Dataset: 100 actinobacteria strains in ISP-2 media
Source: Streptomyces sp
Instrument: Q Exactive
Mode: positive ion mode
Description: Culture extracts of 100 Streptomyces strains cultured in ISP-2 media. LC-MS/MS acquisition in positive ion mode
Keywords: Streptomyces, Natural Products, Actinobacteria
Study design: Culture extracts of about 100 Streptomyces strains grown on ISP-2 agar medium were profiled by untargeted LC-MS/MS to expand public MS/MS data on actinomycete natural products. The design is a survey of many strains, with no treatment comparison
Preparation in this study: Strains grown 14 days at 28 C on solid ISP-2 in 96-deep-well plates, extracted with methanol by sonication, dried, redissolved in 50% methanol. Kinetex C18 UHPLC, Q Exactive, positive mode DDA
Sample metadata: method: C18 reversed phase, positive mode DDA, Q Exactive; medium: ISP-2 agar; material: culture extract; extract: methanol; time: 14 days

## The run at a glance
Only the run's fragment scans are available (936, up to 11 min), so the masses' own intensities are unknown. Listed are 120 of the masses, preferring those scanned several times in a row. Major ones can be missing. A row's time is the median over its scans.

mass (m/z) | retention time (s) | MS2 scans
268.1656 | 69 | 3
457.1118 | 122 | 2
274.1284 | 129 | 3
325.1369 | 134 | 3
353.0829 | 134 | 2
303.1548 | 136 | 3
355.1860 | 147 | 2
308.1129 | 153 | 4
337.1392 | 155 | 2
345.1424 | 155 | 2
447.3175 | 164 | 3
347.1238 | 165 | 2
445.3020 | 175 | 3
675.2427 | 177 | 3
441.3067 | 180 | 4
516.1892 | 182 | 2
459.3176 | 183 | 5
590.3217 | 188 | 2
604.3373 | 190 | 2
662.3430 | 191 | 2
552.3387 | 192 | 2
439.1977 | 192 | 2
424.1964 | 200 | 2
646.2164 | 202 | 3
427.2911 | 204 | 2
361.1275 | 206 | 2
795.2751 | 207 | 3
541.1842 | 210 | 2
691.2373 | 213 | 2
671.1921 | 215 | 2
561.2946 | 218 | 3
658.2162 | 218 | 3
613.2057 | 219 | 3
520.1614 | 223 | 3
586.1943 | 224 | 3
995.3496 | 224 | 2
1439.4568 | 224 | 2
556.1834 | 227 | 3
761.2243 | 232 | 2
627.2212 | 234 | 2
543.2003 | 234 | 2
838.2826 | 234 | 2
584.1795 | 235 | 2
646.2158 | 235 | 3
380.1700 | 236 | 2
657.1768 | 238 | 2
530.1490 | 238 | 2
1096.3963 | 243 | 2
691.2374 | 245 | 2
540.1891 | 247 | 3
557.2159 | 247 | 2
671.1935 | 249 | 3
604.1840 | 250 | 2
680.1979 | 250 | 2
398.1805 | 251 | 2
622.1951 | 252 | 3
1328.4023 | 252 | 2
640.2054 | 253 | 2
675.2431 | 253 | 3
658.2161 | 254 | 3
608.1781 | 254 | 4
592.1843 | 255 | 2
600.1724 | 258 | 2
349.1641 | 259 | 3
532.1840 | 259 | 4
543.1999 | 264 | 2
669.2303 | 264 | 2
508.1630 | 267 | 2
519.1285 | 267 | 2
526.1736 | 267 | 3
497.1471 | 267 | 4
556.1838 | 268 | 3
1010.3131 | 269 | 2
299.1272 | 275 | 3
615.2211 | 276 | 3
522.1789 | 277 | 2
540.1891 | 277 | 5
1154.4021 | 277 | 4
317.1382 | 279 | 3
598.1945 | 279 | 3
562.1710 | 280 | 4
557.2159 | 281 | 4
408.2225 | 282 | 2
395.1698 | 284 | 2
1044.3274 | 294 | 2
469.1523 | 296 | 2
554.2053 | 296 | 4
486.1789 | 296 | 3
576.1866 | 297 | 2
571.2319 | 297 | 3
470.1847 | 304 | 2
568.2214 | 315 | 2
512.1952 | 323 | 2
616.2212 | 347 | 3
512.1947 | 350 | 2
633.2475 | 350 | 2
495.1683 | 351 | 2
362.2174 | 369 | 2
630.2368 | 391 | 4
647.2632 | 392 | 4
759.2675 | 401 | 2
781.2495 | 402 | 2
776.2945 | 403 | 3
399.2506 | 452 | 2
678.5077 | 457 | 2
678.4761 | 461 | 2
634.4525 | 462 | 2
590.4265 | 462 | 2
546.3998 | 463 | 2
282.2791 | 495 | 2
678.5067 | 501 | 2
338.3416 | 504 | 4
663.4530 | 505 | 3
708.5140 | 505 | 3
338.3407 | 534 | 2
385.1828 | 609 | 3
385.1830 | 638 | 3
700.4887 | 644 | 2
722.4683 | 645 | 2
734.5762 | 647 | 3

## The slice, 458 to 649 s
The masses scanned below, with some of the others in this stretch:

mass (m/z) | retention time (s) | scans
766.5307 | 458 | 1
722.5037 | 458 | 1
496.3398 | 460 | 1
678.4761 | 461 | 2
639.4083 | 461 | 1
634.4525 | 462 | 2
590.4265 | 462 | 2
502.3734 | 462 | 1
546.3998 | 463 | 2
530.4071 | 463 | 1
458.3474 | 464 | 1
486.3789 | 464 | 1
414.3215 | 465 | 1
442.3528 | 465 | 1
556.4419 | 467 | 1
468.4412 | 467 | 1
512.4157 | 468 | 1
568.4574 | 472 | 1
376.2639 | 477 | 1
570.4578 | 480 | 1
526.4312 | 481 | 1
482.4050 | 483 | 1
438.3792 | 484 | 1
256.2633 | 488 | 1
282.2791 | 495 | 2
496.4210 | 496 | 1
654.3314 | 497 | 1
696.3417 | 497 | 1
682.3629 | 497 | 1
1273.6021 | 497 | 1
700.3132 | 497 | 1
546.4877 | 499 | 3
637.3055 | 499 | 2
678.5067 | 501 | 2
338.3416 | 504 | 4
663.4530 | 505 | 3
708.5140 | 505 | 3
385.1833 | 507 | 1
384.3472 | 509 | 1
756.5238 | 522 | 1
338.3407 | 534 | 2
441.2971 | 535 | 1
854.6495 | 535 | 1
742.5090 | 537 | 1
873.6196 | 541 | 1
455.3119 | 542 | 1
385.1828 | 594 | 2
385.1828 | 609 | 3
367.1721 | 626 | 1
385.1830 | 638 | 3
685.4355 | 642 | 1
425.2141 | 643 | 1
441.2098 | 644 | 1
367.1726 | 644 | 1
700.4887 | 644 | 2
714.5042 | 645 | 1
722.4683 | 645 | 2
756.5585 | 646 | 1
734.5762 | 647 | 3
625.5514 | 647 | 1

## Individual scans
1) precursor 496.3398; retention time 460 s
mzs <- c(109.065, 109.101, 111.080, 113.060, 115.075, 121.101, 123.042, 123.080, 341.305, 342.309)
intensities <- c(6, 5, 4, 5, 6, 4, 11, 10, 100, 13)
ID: Composition C24H51NO7P+; not identified further. Likely class: Glycerophospholipids.
Peaks: m/z 341.305 C21H41O3+ loss of C3H10NO4P | m/z 123.080 C8H11O+ | m/z 121.101 C9H13+ | m/z 115.075 C6H11O2+ | m/z 113.060 C6H9O2+ | m/z 109.101 C8H13+ | m/z 109.065 C7H9O+

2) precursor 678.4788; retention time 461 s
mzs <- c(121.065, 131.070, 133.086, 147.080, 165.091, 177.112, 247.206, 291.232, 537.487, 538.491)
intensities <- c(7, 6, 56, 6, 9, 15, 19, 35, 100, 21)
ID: [M+NH4]+ of C35H64O11; a weak lead is CCCCCCCCCc1ccc(OCCOCCOCCOCCOCCOCCOCCOCCOCCOCCO)cc1 or something close to it. Likely class: Phenol ethers.
Ranked candidates for C35H64O11 [M+NH4]+: CCCCCCCCCc1ccc(OCCOCCOCCOCCOCCOCCOCCOCCOCCOCCO)cc1 20% | CCCCCC(C)(CC)c1ccc(OCCOCCOCCOCCOCCOCCOCCOCCOCCOCCO)cc1 3% | none of these 77%
Peaks: m/z 537.487 C34H65O4+ loss of CH3NO7 | m/z 291.232 C19H31O2+ | m/z 247.206 C17H27O+ | m/z 177.112 C8H17O4+ | m/z 165.091 C10H13O2+ | m/z 147.080 C10H11O+ | m/z 133.086 C6H13O3+ | m/z 131.070 C6H11O3+ | m/z 121.065 C8H9O+

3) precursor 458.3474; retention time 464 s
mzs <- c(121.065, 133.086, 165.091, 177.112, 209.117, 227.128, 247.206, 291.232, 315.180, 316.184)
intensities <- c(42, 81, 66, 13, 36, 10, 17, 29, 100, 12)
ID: C25H48NO6+; most likely C25H44O6 as [M+NH4]+. No structure assigned. Likely class: Benzene and substituted derivatives.
Ranked candidates for C25H44O6 [M+NH4]+: CCCCCCC(C)(C)c1ccc(OCCOCCOCCOCCOCCO)cc1 43% | CCCCCCCCCc1ccc(OCCOCCOCCOCCOCCO)cc1 11% | CCCCCC(C)(CC)c1ccc(OCCOCCOCCOCCOCCO)cc1 4% | CCC(C)CCC(CC)c1ccc(OCCOCCOCCOCCOCCO)cc1 4% | none of these 38%
Peaks: m/z 315.180 C16H27O6+ loss of C9H21N | m/z 247.206 C17H27O+ | m/z 227.128 C12H19O4+ | m/z 209.117 C12H17O3+ | m/z 165.091 C10H13O2+ | m/z 121.065 C8H9O+

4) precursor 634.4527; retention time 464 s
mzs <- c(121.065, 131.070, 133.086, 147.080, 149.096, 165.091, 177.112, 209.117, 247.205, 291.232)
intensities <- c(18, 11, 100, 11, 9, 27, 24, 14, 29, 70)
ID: Tentatively Nonoxynol-9, CCCCCCCCCc1ccc(OCCOCCOCCOCCOCCOCCOCCOCCOCCO)cc1 (C33H60O10, [M+NH4]+). Likely class: Phenol ethers.
Ranked candidates for C33H60O10 [M+NH4]+: Nonoxynol-9, CCCCCCCCCc1ccc(OCCOCCOCCOCCOCCOCCOCCOCCOCCO)cc1 64% | CCC(C)CC(C)(CC)c1ccc(OCCOCCOCCOCCOCCOCCOCCOCCOCCO)cc1 6% | CCC(C)CCC(CC)c1ccc(OCCOCCOCCOCCOCCOCCOCCOCCOCCO)cc1 5% | CCCCCCC(C)(C)c1ccc(OCCOCCOCCOCCOCCOCCOCCOCCOCCO)cc1 4% | none of these 21%
Peaks: m/z 291.232 C19H31O2+ | m/z 247.205 C17H27O+ | m/z 209.117 C12H17O3+ | m/z 177.112 C8H17O4+ | m/z 165.091 C10H13O2+ | m/z 149.096 C10H13O+ | m/z 147.080 C10H11O+ | m/z 133.086 C6H13O3+ | m/z 131.070 C6H11O3+ | m/z 121.065 C8H9O+

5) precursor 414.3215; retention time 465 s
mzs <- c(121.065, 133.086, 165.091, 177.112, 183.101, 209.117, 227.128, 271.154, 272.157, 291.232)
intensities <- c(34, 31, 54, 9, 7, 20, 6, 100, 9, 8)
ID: C23H44NO5+; most likely C23H40O5 as [M+NH4]+. No structure assigned.
Ranked candidates for C23H40O5 [M+NH4]+: CCCCCCC(C)(C)c1ccc(OCCOCCOCCOCCO)cc1 8% | nonoxynol 4, CCCCCCCCCc1ccc(OCCOCCOCCOCCO)cc1 6% | none of these 86%
Peaks: m/z 271.154 C14H23O5+ loss of C9H21N | m/z 227.128 C12H19O4+ loss of C11H25NO | m/z 209.117 C12H17O3+ | m/z 183.101 C10H15O3+ | m/z 165.091 C10H13O2+ | m/z 121.065 C8H9O+

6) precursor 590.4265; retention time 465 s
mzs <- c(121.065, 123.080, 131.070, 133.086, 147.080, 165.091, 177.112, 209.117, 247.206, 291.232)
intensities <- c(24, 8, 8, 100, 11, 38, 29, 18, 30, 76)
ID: [M+NH4]+ of C31H56O9; a weak lead is CCCCCCCCCc1ccc(OCCOCCOCCOCCOCCOCCOCCOCCO)cc1 or something close to it.
Ranked candidates for C31H56O9 [M+NH4]+: CCCCCCCCCc1ccc(OCCOCCOCCOCCOCCOCCOCCOCCO)cc1 32% | CCCCCCC(C)(C)c1ccc(OCCOCCOCCOCCOCCOCCOCCOCCO)cc1 6% | CCC(C)CCC(CC)c1ccc(OCCOCCOCCOCCOCCOCCOCCOCCO)cc1 4% | CCCCC(CCCC)c1ccc(OCCOCCOCCOCCOCCOCCOCCOCCO)cc1 4% | CCCCCC(C)(CC)c1ccc(OCCOCCOCCOCCOCCOCCOCCOCCO)cc1 3% | none of these 51%
Peaks: m/z 291.232 C19H31O2+ | m/z 247.206 C17H27O+ | m/z 209.117 C12H17O3+ | m/z 165.091 C10H13O2+ | m/z 147.080 C10H11O+ | m/z 131.070 C6H11O3+ | m/z 123.080 C8H11O+ | m/z 121.065 C8H9O+

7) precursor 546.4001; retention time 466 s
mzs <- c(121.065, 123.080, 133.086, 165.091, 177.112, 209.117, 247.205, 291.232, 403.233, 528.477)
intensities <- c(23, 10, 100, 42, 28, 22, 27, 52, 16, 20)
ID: [M+NH4]+ of C29H52O8; a weak lead is CCCCCCCCCc1ccc(OCCOCCOCCOCCOCCOCCOCCO)cc1 or something close to it.
Ranked candidates for C29H52O8 [M+NH4]+: CCCCCCCCCc1ccc(OCCOCCOCCOCCOCCOCCOCCO)cc1 21% | CCCCCCC(C)(C)c1ccc(OCCOCCOCCOCCOCCOCCOCCO)cc1 17% | none of these 62%
Peaks: m/z 403.233 C20H35O8+ loss of C9H21N | m/z 291.232 C19H31O2+ | m/z 247.205 C17H27O+ | m/z 209.117 C12H17O3+ | m/z 165.091 C10H13O2+ | m/z 123.080 C8H11O+ | m/z 121.065 C8H9O+

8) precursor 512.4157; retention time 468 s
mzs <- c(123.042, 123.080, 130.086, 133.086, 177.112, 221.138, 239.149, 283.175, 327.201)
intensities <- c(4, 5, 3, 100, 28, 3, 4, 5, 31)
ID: C26H58NO8+; most likely C26H54O8 as [M+NH4]+. No structure assigned. Likely class: Organooxygen compounds.
Ranked candidates for C26H54O8 [M+NH4]+: Dodecylheptaglycol, CCCCCCCCCCCCOCCOCCOCCOCCOCCOCCOCCO 38% | CCCCCCCCCCC(C)OCCOCCOCCOCCOCCOCCOCCO (in silico) 4% | CCCCCCCC(CCCC)OCCOCCOCCOCCOCCOCCOCCO 4% | none of these 54%
Peaks: m/z 327.201 C14H31O8+ loss of C12H27N | m/z 283.175 C12H27O7+ | m/z 239.149 C10H23O6+ | m/z 177.112 C8H17O4+ | m/z 133.086 C6H13O3+ | m/z 123.080 C8H11O+

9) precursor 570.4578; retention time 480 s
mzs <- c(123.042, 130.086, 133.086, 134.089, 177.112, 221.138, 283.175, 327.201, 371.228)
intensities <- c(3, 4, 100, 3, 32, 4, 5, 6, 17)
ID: C29H64NO9+; most likely C29H60O9 as [M+NH4]+. No structure assigned. Likely class: Organooxygen compounds.
Ranked candidates for C29H60O9 [M+NH4]+: CCCCCCCCCCCC(C)OCCOCCOCCOCCOCCOCCOCCOCCO 27% | CCCCCCCCCCCCCOCCOCCOCCOCCOCCOCCOCCOCCO 18% | none of these 55%
Peaks: m/z 371.228 C16H35O9+ loss of C13H29N | m/z 327.201 C14H31O8+ | m/z 283.175 C12H27O7+ | m/z 177.112 C8H17O4+ | m/z 133.086 C6H13O3+

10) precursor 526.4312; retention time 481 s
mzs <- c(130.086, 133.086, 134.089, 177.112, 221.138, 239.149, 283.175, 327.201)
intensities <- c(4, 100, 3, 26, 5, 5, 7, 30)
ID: C27H60NO8+; most likely C27H56O8 as [M+NH4]+. No structure assigned. Likely class: Organooxygen compounds.
Ranked candidates for C27H56O8 [M+NH4]+: CCCCCCCCCCCCCOCCOCCOCCOCCOCCOCCOCCO 17% | CCCCCCCCCCCC(C)OCCOCCOCCOCCOCCOCCOCCO (in silico) 9% | none of these 74%
Peaks: m/z 327.201 C14H31O8+ loss of C13H29N | m/z 283.175 C12H27O7+ | m/z 239.149 C10H23O6+

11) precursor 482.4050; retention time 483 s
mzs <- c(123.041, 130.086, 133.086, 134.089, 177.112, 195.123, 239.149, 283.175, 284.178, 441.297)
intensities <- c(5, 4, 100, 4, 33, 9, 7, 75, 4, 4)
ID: C25H56NO7+; most likely C25H52O7 as [M+NH4]+. No structure assigned. Likely class: Organooxygen compounds.
Ranked candidates for C25H52O7 [M+NH4]+: CCCCCCCCCCCCCOCCOCCOCCOCCOCCOCCO 24% | CCCCCCCCCCCC(C)OCCOCCOCCOCCOCCOCCO (in silico) 8% | none of these 68%
Peaks: m/z 283.175 C12H27O7+ loss of C13H29N | m/z 239.149 C10H23O6+ | m/z 195.123 C8H19O5+

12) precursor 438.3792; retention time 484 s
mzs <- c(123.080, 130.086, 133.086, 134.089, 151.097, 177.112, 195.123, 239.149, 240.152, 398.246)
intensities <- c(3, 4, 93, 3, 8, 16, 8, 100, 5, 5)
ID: C23H52NO6+; most likely C23H48O6 as [M+NH4]+. No structure assigned. Likely class: Organooxygen compounds.
Ranked candidates for C23H48O6 [M+NH4]+: 2-[2-[2-[2-(2-tridecoxyethoxy)ethoxy]ethoxy]ethoxy]ethanol, CCCCCCCCCCCCCOCCOCCOCCOCCOCCO 13% | CCCCCCCCCCCC(C)OCCOCCOCCOCCOCCO (in silico) 12% | none of these 75%
Peaks: m/z 239.149 C10H23O6+ loss of C13H29N | m/z 195.123 C8H19O5+ | m/z 151.097 C6H15O4+

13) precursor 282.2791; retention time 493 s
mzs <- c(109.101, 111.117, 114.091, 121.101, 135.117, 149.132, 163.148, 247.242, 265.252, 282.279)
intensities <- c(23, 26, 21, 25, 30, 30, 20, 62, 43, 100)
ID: A weak lead: FA 18:1 amide, C18H35NO, [M+H]+.
Peaks: m/z 282.279 precursor | m/z 265.252 C18H33O+ loss of NH3 | m/z 247.242 C18H31+ loss of H2O + NH3 | m/z 149.132 C11H17+ | m/z 135.117 C10H15+ | m/z 121.101 C9H13+ | m/z 114.091 C6H12NO+ loss of C12H24 | m/z 111.117 C8H15+ loss of C10H21NO | m/z 109.101 C8H13+ loss of C10H23NO

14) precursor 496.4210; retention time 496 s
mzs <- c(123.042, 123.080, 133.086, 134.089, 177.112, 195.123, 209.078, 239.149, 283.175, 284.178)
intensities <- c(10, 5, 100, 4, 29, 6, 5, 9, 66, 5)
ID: C26H58NO7+; most likely C26H54O7 as [M+NH4]+. No structure assigned. Likely class: Organooxygen compounds.
Ranked candidates for C26H54O7 [M+NH4]+: 3,6,9,12,15,18-Hexaoxadotriacontan-1-ol, CCCCCCCCCCCCCCOCCOCCOCCOCCOCCOCCO 43% | CCCCCCCCCCCCC(C)OCCOCCOCCOCCOCCOCCO (in silico) 7% | none of these 50%
Peaks: m/z 283.175 C12H27O7+ | m/z 239.149 C10H23O6+ | m/z 195.123 C8H19O5+ | m/z 123.080 C8H11O+

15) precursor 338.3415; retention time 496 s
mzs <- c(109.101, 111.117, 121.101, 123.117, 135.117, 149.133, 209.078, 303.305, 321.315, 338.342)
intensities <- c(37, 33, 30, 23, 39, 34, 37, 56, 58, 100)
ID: C22H43NO, [M+H]+: FA 22:1 amide or an isomer (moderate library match). Belongs to fatty acid amide.
Peaks: m/z 338.342 precursor | m/z 321.315 C22H41O+ loss of NH3 | m/z 303.305 C22H39+ loss of H2O + NH3 | m/z 149.133 C11H17+ | m/z 135.117 C10H15+ | m/z 123.117 C9H15+ | m/z 121.101 C9H13+ | m/z 111.117 C8H15+ | m/z 109.101 C8H13+

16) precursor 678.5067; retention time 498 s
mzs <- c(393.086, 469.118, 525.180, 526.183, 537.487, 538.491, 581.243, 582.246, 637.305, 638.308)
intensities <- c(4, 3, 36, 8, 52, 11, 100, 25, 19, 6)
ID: Fragments are those of a phosphatidylethanolamine. Mass fits PE 31:0, C36H72NO8P, as [M+H]+.
Peaks: m/z 537.487 C34H65O4+ loss of C2H8NO4P

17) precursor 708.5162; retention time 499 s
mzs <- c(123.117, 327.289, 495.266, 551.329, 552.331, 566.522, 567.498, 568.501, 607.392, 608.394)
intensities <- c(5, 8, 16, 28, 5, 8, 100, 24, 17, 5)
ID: Composition C37H75NO9P+; not identified further. Likely class: Glycerophospholipids. A better scan would help confirm this.
Peaks: m/z 567.498 C35H67O5+ loss of C2H8NO4P | m/z 327.289 C20H39O3+ | m/z 123.117 C9H15+

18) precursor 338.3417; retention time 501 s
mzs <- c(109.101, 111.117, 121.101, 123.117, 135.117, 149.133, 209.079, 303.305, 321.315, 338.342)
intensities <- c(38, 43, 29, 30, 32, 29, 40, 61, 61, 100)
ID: Tentative: FA 22:1 amide (C22H43NO, [M+H]+). The chain is known only by its carbons and double bonds. Compound class: fatty acid amide.
Peaks: m/z 338.342 precursor | m/z 321.315 C22H41O+ loss of NH3 | m/z 303.305 C22H39+ loss of H2O + NH3 | m/z 149.133 C11H17+ | m/z 135.117 C10H15+ | m/z 123.117 C9H15+ | m/z 121.101 C9H13+ | m/z 111.117 C8H15+ | m/z 109.101 C8H13+

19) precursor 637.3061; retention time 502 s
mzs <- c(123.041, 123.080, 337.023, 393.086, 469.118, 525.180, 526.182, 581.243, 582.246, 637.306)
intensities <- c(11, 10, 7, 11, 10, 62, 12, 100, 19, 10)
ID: Losses from the precursor: C4H8 to 581.243. By mass alone: 123.080 C8H11O+.

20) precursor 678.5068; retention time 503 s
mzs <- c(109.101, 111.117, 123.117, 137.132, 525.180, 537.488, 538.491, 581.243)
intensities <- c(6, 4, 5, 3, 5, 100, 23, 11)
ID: PE 31:0, C36H72NO8P, [M+H]+; phosphatidylethanolamine by its class-specific fragments.
Peaks: m/z 537.488 C34H65O4+ loss of C2H8NO4P | m/z 123.117 C9H15+ | m/z 111.117 C8H15+ | m/z 109.101 C8H13+

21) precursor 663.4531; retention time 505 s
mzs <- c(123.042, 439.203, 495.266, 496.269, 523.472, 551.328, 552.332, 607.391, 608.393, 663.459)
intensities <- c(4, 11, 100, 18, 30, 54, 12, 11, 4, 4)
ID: [M+H]+ of C42H63O4P, probably Tris(2,4-di-tert-butylphenyl)phosphate, CC(C)(C)c1ccc(OP(=O)(Oc2ccc(C(C)(C)C)cc2C(C)(C)C)Oc2ccc(C(C)(C)C)cc2C(C)(C)C)c(C(C)(C)C)c1. Likely class: Organic phosphoric acids and derivatives.
Ranked candidates for C42H63O4P [M+H]+: Tris(2,4-di-tert-butylphenyl)phosphate, CC(C)(C)c1ccc(OP(=O)(Oc2ccc(C(C)(C)C)cc2C(C)(C)C)Oc2ccc(C(C)(C)C)cc2C(C)(C)C)c(C(C)(C)C)c1 81% | none of these 19%
Peaks: m/z 663.459 precursor | m/z 607.391 C38H56O4P+ loss of C4H8 | m/z 551.328 C34H48O4P+ loss of C8H16 | m/z 495.266 C30H40O4P+ loss of C12H24 | m/z 439.203 C26H32O4P+

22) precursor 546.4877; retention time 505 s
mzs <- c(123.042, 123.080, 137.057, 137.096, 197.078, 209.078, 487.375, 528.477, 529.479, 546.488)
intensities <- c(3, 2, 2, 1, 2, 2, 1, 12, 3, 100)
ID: Best ion formula, uncertain: C35H64NO3+.
Peaks: m/z 546.488 precursor | m/z 528.477 C35H62NO2+ loss of H2O | m/z 137.096 C9H13O+ | m/z 123.080 C8H11O+

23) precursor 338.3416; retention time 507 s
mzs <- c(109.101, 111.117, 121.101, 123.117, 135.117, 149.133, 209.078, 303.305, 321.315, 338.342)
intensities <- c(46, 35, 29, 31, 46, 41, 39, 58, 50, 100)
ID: Level 3: C22H43NO | [M+H]+ | FA 22:1 amide or isomer. (fatty acid amide).
Peaks: m/z 338.342 precursor | m/z 321.315 C22H41O+ loss of NH3 | m/z 303.305 C22H39+ loss of H2O + NH3 | m/z 149.133 C11H17+ | m/z 135.117 C10H15+ | m/z 123.117 C9H15+ | m/z 121.101 C9H13+ | m/z 111.117 C8H15+ | m/z 109.101 C8H13+

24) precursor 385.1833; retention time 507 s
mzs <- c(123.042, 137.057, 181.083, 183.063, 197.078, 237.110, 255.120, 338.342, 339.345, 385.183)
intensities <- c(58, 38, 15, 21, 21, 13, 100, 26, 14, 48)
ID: C17H30NaO8+; most likely C17H30O8 as [M+Na]+. No structure assigned.
Peaks: m/z 385.183 precursor | m/z 255.120 C11H20NaO5+ loss of C6H10O3 | m/z 237.110 C11H18NaO4+ loss of C6H12O4 | m/z 197.078 C8H14NaO4+ loss of C9H16O4 | m/z 183.063 C7H12NaO4+ | m/z 181.083 C8H14NaO3+ | m/z 137.057 C6H10NaO2+ | m/z 123.042 C5H8NaO2+

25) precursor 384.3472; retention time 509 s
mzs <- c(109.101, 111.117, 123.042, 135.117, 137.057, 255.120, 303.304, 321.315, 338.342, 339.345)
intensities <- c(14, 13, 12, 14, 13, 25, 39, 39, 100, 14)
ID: C23H46NO3+; most likely C23H45NO3 as [M+H]+. No structure assigned.
Peaks: m/z 338.342 C22H44NO+ loss of CH2O2 | m/z 321.315 C22H41O+ loss of CH5NO2 | m/z 303.304 C22H39+ | m/z 135.117 C10H15+ | m/z 111.117 C8H15+ | m/z 109.101 C8H13+

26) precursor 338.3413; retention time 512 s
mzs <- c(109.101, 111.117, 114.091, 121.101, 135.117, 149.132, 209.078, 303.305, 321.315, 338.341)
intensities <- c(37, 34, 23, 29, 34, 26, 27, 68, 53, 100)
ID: C22H43NO, [M+H]+: FA 22:1 amide or an isomer (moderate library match). The chain is known only by its carbons and double bonds. Class: fatty acid amide.
Peaks: m/z 338.341 precursor | m/z 321.315 C22H41O+ loss of NH3 | m/z 303.305 C22H39+ loss of H2O + NH3 | m/z 149.132 C11H17+ | m/z 135.117 C10H15+ | m/z 121.101 C9H13+ | m/z 114.091 C6H12NO+ | m/z 111.117 C8H15+ | m/z 109.101 C8H13+

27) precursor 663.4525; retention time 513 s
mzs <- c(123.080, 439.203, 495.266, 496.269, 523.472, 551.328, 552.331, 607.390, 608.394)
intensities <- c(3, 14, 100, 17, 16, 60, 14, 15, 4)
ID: C42H63O4P, [M+H]+: Tris(2,4-di-tert-butylphenyl)phosphate or an isomer (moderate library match). CC(C)(C)c1ccc(OP(=O)(Oc2ccc(C(C)(C)C)cc2C(C)(C)C)Oc2ccc(C(C)(C)C)cc2C(C)(C)C)c(C(C)(C)C)c1. Compound class: Organic acids and derivatives / Organic phosphoric acids and derivatives.
Peaks: m/z 607.390 C38H56O4P+ loss of C4H8 | m/z 551.328 C34H48O4P+ loss of C8H16 | m/z 495.266 C30H40O4P+ loss of C12H24 | m/z 439.203 C26H32O4P+

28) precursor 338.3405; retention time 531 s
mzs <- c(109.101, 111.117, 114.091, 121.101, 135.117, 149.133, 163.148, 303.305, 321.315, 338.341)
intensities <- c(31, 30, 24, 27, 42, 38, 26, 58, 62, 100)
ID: [M+H]+ of C22H43NO. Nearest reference: FA 22:1 amide; the fit is partial. (fatty acid amide).
Peaks: m/z 338.341 precursor | m/z 321.315 C22H41O+ loss of NH3 | m/z 303.305 C22H39+ loss of H2O + NH3 | m/z 163.148 C12H19+ | m/z 149.133 C11H17+ | m/z 135.117 C10H15+ | m/z 121.101 C9H13+ | m/z 114.091 C6H12NO+ | m/z 111.117 C8H15+ | m/z 109.101 C8H13+

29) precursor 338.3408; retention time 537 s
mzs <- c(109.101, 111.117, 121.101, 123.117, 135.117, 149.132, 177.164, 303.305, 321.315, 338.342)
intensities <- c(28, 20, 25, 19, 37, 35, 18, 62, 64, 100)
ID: C22H43NO, [M+H]+: FA 22:1 amide or an isomer (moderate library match). Class: fatty acid amide.
Peaks: m/z 338.342 precursor | m/z 321.315 C22H41O+ loss of NH3 | m/z 303.305 C22H39+ loss of H2O + NH3 | m/z 177.164 C13H21+ | m/z 149.132 C11H17+ | m/z 135.117 C10H15+ | m/z 123.117 C9H15+ | m/z 121.101 C9H13+ | m/z 111.117 C8H15+ | m/z 109.101 C8H13+

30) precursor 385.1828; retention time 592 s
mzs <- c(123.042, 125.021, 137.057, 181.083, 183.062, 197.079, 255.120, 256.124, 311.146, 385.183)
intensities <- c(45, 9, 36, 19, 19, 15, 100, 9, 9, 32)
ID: Best ion formula, uncertain: C17H30NaO8+.
Peaks: m/z 385.183 precursor | m/z 311.146 C14H24NaO6+ loss of C3H6O2 | m/z 255.120 C11H20NaO5+ loss of C6H10O3 | m/z 197.079 C8H14NaO4+ loss of C9H16O4 | m/z 183.062 C7H12NaO4+ | m/z 181.083 C8H14NaO3+ | m/z 137.057 C6H10NaO2+ | m/z 125.021 C4H6NaO3+ | m/z 123.042 C5H8NaO2+

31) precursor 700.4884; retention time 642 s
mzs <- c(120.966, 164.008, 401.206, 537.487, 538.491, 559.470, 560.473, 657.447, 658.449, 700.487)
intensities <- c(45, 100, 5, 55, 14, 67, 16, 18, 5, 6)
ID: C36H72NNaO8P+; most likely C36H72NO8P as [M+Na]+. No structure assigned. Likely class: Glycerophospholipids.
Peaks: m/z 700.487 precursor | m/z 657.447 C34H67NaO8P+ loss of C2H5N | m/z 559.470 C34H64NaO4+ loss of C2H8NO4P | m/z 401.206 C18H35NaO6P+ | m/z 164.008 C2H8NNaO4P+

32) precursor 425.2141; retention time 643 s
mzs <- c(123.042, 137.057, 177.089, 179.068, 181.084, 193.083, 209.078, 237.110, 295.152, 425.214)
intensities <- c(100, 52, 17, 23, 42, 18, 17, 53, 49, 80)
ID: C20H34NaO8+; most likely C20H34O8 as [M+Na]+. No structure assigned.
Peaks: m/z 425.214 precursor | m/z 295.152 C14H24NaO5+ loss of C6H10O3 | m/z 237.110 C11H18NaO4+ loss of C9H16O4 | m/z 209.078 C9H14NaO4+ | m/z 193.083 C9H14NaO3+ | m/z 181.084 C8H14NaO3+ | m/z 179.068 C8H12NaO3+ | m/z 177.089 C9H14NaO2+ | m/z 137.057 C6H10NaO2+ | m/z 123.042 C5H8NaO2+

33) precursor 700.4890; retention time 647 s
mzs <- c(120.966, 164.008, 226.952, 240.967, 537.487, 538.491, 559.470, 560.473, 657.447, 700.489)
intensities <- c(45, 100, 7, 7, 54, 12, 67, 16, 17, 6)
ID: C36H72NNaO8P+; most likely C36H72NO8P as [M+Na]+. No structure assigned. Likely class: Glycerophospholipids.
Peaks: m/z 700.489 precursor | m/z 657.447 C34H67NaO8P+ loss of C2H5N | m/z 559.470 C34H64NaO4+ loss of C2H8NO4P | m/z 164.008 C2H8NNaO4P+

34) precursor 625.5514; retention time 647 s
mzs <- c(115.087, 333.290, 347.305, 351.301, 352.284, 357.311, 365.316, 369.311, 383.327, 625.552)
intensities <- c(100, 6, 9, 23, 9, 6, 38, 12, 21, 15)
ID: C37H73N2O5+; most likely C37H72N2O5 as [M+H]+. No structure assigned. Likely class: Carboxylic acids and derivatives.
Ranked candidates for C37H72N2O5 [M+H]+: Ornithine-containing lipid, CC(C)CCCCCCCCCCCC(=O)OC(CCCCCCCCCCCC(C)C)CC(=O)NC(CCCN)C(=O)O 13% | none of these 87%
Peaks: m/z 625.552 precursor | m/z 383.327 C22H43N2O3+ | m/z 369.311 C21H41N2O3+ | m/z 365.316 C22H41N2O2+ | m/z 357.311 C20H41N2O3+ | m/z 352.284 C21H38NO3+ | m/z 351.301 C21H39N2O2+ | m/z 333.290 C21H37N2O+ | m/z 115.087 C5H11N2O+

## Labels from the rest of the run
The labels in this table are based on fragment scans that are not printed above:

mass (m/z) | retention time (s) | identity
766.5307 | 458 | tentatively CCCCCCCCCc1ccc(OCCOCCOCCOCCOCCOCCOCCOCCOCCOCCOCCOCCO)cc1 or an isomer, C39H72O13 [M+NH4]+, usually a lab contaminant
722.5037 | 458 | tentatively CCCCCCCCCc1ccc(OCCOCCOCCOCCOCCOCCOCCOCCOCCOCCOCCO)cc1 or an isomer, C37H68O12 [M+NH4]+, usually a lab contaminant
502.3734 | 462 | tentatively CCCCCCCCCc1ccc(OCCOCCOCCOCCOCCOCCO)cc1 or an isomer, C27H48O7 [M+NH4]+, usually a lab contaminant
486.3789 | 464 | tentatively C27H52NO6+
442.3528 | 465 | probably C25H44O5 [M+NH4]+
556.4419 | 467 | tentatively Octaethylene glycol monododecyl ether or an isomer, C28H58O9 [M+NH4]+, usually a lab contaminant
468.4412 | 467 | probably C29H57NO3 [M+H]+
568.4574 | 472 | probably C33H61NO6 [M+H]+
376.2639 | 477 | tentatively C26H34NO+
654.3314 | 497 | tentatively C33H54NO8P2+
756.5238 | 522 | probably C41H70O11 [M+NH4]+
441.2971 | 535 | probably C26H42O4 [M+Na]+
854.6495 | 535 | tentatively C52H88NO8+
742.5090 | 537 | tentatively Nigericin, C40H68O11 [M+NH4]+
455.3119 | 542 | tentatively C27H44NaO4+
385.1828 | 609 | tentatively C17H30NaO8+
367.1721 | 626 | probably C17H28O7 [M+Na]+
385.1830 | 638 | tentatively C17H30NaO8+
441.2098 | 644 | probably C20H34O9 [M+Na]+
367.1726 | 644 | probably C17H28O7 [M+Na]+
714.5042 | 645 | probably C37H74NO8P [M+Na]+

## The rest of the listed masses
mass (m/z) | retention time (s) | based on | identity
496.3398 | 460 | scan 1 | C24H51NO7P+
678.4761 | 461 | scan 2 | tentatively CCCCCCCCCc1ccc(OCCOCCOCCOCCOCCOCCOCCOCCOCCOCCO)cc1 or an isomer, C35H64O11 [M+NH4]+, usually a lab contaminant
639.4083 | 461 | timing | probably [M+Na]+ of the molecule that gives 634.4525 (tentatively Nonoxynol-9), usually a lab contaminant
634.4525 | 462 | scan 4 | tentatively Nonoxynol-9, C33H60O10 [M+NH4]+, usually a lab contaminant
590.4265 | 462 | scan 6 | tentatively CCCCCCCCCc1ccc(OCCOCCOCCOCCOCCOCCOCCOCCO)cc1 or an isomer, C31H56O9 [M+NH4]+, usually a lab contaminant
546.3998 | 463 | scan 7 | tentatively CCCCCCCCCc1ccc(OCCOCCOCCOCCOCCOCCOCCO)cc1 or an isomer, C29H52O8 [M+NH4]+, usually a lab contaminant
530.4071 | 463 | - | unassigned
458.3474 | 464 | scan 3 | probably C25H44O6 [M+NH4]+, in a PEG-type series, so probably a contaminant
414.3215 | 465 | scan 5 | probably C23H40O5 [M+NH4]+, in a PEG-type series, so probably a contaminant
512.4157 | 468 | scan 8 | probably C26H54O8 [M+NH4]+
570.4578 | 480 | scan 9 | probably C29H60O9 [M+NH4]+
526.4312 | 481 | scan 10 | probably C27H56O8 [M+NH4]+
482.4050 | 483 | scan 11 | probably C25H52O7 [M+NH4]+
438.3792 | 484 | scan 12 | probably C23H48O6 [M+NH4]+
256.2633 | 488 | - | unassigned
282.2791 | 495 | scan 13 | tentatively FA 18:1 amide, C18H35NO [M+H]+, usually a lab contaminant
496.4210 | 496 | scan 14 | probably C26H54O7 [M+NH4]+
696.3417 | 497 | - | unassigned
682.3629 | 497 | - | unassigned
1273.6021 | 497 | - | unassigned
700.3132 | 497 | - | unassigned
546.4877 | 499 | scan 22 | tentatively C35H64NO3+
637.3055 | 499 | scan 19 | unassigned
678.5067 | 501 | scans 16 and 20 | PE 31:0, C36H72NO8P [M+H]+
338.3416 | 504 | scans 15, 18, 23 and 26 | tentatively FA 22:1 amide or an isomer, C22H43NO [M+H]+, usually a lab contaminant
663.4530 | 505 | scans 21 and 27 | likely Tris(2,4-di-tert-butylphenyl)phosphate, C42H63O4P [M+H]+, usually a lab contaminant
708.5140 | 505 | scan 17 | probably C37H75NO9P+
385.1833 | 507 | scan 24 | probably C17H30O8 [M+Na]+
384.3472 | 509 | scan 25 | probably C23H45NO3 [M+H]+
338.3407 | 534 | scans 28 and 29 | tentatively FA 22:1 amide or an isomer, C22H43NO [M+H]+, usually a lab contaminant
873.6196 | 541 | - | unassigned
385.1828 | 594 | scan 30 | tentatively C17H30NaO8+
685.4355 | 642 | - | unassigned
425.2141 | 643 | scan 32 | probably C20H34O8 [M+Na]+
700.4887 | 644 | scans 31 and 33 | probably C36H72NO8P [M+Na]+
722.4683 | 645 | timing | probably [M+2Na-H]+ of the molecule that gives 700.4887 (C36H72NO8P)
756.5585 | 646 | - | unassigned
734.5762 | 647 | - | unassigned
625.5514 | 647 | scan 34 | probably C37H72N2O5 [M+H]+

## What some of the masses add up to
- At 462 s, 2 masses probably come from one molecule, tentatively Nonoxynol-9 (C33H60O10), usually a lab contaminant: 634.4525 [M+NH4]+ and 639.4083 [M+Na]+.
- At 644 s, 2 masses probably come from one molecule, C36H72NO8P: 700.4887 [M+Na]+ and 722.4683 [M+2Na-H]+.